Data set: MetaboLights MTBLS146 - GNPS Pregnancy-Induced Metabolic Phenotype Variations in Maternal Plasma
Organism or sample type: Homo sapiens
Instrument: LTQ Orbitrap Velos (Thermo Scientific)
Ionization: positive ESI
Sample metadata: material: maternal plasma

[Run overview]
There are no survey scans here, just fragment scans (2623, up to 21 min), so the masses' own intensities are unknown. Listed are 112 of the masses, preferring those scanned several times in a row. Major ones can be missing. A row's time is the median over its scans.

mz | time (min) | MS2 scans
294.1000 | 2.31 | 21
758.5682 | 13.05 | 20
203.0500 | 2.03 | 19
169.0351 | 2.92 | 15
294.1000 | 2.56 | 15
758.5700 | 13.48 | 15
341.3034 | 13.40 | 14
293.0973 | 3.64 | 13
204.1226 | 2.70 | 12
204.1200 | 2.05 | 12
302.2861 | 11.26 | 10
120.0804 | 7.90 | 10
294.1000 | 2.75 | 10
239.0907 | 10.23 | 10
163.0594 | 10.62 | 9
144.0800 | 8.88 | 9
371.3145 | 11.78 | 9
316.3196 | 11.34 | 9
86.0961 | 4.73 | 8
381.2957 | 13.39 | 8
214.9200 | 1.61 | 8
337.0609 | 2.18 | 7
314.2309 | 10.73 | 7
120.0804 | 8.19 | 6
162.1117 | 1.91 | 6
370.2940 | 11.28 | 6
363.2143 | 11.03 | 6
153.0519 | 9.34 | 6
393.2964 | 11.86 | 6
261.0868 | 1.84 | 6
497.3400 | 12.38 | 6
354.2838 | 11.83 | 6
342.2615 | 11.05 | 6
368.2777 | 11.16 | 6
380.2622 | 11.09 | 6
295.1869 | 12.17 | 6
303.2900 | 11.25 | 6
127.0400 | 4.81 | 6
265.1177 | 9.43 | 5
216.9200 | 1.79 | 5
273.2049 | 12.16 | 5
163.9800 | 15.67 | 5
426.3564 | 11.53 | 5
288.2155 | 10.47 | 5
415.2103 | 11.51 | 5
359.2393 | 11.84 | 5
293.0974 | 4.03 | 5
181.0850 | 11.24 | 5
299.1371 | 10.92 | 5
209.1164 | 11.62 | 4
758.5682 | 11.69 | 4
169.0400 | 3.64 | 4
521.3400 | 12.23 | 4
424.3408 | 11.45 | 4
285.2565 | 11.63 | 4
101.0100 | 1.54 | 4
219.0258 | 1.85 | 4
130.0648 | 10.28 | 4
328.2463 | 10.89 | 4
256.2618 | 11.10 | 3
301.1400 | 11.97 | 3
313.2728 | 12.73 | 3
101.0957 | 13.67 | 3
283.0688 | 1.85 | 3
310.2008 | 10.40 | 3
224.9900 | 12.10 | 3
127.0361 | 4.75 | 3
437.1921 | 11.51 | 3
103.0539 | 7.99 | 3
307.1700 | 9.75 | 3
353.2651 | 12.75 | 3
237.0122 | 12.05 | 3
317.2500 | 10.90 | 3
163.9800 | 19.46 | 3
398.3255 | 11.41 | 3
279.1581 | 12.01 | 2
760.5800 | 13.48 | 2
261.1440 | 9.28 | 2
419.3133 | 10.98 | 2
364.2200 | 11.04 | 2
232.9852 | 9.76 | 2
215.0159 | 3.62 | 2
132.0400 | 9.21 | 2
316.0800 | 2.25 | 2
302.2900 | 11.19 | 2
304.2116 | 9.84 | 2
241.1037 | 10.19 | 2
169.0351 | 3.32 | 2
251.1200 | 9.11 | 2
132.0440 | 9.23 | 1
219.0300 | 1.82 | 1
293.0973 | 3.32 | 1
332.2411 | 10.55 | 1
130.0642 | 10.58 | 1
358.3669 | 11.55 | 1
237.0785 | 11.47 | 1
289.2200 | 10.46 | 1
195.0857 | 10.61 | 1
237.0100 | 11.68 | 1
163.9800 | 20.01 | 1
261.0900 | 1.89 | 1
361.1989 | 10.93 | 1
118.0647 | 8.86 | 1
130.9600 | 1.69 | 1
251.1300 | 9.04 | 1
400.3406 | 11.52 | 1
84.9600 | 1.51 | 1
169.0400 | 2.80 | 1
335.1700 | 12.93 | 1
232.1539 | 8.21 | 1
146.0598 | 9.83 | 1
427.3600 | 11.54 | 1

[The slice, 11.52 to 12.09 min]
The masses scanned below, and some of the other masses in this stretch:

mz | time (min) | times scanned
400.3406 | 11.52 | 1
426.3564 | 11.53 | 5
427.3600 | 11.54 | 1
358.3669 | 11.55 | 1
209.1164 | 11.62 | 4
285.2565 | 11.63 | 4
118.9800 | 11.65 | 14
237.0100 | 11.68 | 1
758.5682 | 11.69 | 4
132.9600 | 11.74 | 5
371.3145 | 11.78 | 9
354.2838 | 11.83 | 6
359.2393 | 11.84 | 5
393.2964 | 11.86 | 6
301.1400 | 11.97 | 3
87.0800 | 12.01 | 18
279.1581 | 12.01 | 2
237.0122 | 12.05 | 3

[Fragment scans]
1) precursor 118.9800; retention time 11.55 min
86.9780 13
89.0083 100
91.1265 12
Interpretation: Likely inorganic or metal-containing ion. A better scan would help confirm this.

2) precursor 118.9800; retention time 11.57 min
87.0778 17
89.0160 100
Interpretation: Likely inorganic or metal-containing ion. A better scan would help confirm this.

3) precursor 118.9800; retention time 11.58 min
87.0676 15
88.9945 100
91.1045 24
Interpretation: Likely inorganic or metal-containing ion. A better scan would help confirm this.

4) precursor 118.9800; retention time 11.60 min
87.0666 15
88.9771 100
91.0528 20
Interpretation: Likely inorganic or metal-containing ion. A better scan would help confirm this.

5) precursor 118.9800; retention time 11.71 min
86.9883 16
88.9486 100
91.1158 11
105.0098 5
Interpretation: Likely inorganic or metal-containing ion. A better scan would help confirm this.

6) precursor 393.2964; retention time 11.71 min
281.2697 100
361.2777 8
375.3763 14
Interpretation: Tentative composition C22H42NaO4+. Another ion of the same compound would help confirm this.

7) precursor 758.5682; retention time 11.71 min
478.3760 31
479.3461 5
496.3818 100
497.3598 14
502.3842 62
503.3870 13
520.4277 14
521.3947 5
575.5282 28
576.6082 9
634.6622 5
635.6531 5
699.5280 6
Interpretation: Tentative composition C42H81NO8P+.

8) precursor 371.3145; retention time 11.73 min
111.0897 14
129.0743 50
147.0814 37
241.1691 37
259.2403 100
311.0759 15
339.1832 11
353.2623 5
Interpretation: Tentative composition C22H43O4+. A better scan would help confirm this.

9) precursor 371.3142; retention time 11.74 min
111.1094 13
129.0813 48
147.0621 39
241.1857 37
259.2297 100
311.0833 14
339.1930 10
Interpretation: Tentative composition C22H43O4+. A better scan would help confirm this. Some main peaks are unassigned, so the spectrum may be mixed.

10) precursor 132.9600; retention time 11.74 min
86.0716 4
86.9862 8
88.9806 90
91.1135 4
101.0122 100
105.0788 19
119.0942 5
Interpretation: Likely inorganic or metal-containing ion. A better scan would help confirm this.

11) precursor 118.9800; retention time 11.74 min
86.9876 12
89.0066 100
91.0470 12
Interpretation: Likely inorganic or metal-containing ion. A better scan would help confirm this.

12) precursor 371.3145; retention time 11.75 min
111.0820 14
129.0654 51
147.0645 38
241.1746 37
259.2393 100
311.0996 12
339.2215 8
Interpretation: Tentative composition C22H43O4+. A better scan would help confirm this. Some main peaks are unassigned, so the spectrum may be mixed.

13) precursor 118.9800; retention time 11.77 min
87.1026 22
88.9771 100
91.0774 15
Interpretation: Likely inorganic or metal-containing ion. A better scan would help confirm this.

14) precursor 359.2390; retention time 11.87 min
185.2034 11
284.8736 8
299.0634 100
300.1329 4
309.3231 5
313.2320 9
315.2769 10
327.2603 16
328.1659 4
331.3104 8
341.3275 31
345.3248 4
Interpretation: Likely siloxane background ion. A better scan would help confirm this.

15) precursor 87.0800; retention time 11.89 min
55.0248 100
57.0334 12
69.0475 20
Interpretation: Tentative composition C5H11O+. A better scan would help confirm this. Some main peaks are unassigned, so the spectrum may be mixed.

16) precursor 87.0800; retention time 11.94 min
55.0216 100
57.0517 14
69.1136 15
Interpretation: The ion is C5H11O+. A better scan would help confirm this. Some main peaks are unassigned, so the spectrum may be mixed.

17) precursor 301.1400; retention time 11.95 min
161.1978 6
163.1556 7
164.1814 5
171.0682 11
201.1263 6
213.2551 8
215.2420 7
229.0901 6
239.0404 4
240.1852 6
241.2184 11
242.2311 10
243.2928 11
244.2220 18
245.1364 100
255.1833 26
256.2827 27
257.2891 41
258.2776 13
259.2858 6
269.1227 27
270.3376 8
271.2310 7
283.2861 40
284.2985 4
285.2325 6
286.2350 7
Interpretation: The ion is C16H22NaO4+. Another ion of the same compound would help confirm this. Some main peaks are unassigned, so the spectrum may be mixed.

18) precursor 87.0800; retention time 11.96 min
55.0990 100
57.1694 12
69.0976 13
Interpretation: The ion is C5H11O+. A better scan would help confirm this. Some main peaks are unassigned, so the spectrum may be mixed.

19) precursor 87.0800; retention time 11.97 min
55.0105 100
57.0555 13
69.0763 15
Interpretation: Tentative composition C5H11O+. A better scan would help confirm this. Some main peaks are unassigned, so the spectrum may be mixed.

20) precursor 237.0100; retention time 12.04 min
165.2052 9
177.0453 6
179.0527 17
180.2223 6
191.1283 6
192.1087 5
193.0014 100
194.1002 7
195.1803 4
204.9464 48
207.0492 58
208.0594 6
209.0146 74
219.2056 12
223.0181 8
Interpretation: Likely inorganic or metal-containing ion. A better scan would help confirm this.

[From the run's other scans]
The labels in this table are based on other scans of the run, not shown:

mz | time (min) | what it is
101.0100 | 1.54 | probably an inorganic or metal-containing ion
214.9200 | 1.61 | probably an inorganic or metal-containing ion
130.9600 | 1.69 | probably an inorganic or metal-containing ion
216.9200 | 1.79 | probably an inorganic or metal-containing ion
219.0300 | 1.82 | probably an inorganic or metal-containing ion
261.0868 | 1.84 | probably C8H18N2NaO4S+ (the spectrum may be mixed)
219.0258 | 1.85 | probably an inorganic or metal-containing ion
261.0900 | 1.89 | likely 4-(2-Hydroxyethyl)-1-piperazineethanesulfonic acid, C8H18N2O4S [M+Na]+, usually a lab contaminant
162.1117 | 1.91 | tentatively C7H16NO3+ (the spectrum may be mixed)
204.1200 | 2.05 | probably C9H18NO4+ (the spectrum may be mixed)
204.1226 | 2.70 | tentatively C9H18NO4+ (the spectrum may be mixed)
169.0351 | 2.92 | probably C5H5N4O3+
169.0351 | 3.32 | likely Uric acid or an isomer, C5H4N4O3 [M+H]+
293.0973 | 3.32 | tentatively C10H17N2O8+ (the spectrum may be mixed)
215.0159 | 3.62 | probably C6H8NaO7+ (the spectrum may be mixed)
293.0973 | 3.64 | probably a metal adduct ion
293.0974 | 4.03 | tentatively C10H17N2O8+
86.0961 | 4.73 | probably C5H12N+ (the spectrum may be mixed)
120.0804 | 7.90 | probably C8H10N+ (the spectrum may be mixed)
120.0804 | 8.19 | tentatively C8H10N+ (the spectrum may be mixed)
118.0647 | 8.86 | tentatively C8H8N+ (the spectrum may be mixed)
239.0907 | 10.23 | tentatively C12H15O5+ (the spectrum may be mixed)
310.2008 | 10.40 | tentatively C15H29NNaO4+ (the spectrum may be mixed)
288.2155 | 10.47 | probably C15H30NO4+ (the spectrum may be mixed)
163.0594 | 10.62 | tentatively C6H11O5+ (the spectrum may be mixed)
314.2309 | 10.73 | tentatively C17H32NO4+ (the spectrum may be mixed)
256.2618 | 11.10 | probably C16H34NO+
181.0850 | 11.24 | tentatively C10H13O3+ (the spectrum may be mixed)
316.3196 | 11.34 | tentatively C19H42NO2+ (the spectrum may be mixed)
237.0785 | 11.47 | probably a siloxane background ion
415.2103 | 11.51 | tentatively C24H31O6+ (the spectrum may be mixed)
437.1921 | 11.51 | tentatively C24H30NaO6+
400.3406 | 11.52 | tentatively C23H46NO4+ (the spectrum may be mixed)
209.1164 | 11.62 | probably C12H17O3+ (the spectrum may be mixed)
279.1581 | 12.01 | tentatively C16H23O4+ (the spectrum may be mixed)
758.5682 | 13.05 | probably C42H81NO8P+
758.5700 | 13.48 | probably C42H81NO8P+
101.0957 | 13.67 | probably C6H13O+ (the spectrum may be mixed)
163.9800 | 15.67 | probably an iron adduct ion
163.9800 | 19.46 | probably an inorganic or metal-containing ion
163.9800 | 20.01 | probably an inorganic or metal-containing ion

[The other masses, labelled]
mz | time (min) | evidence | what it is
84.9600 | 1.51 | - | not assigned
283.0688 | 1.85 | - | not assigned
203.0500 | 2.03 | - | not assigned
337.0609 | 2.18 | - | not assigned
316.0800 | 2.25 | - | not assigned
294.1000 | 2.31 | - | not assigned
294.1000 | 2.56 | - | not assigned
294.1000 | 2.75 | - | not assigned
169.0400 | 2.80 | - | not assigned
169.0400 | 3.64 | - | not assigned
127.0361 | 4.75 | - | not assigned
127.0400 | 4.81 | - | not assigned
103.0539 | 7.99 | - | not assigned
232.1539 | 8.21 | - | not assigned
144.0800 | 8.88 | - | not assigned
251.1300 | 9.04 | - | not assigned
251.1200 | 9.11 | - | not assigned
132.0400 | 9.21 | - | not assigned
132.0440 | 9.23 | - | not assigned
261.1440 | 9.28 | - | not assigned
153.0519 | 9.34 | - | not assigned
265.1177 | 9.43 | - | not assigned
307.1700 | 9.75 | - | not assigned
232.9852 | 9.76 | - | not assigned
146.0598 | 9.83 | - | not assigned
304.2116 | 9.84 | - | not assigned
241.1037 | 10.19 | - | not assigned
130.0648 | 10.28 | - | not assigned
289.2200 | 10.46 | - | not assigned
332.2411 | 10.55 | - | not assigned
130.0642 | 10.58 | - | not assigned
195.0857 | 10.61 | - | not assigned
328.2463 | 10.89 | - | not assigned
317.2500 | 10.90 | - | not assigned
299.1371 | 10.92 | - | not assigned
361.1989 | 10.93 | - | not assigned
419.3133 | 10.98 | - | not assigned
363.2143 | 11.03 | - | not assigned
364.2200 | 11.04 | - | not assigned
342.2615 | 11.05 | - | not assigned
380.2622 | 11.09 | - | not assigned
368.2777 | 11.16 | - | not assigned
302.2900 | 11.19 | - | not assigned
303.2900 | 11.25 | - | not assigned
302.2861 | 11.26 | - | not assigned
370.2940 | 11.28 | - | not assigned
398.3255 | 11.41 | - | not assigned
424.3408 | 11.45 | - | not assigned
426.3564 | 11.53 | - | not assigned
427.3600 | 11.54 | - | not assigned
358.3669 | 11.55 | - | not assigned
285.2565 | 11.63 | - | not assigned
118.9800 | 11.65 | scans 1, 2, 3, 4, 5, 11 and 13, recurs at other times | probably an inorganic or metal-containing ion (perhaps background, or a peak's tail)
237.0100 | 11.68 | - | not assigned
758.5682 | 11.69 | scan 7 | tentatively C42H81NO8P+
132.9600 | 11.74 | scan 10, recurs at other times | probably an inorganic or metal-containing ion (perhaps background, or a peak's tail)
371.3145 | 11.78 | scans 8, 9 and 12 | tentatively C22H43O4+
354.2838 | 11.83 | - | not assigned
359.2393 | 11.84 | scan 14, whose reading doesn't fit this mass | not assigned
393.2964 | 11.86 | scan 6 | tentatively C22H42NaO4+
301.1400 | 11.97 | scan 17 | probably C16H22NaO4+ (the spectrum may be mixed)
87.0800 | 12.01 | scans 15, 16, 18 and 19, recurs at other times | tentatively C5H11O+ (the spectrum may be mixed) (perhaps background, or a peak's tail)
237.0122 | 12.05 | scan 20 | probably an inorganic or metal-containing ion
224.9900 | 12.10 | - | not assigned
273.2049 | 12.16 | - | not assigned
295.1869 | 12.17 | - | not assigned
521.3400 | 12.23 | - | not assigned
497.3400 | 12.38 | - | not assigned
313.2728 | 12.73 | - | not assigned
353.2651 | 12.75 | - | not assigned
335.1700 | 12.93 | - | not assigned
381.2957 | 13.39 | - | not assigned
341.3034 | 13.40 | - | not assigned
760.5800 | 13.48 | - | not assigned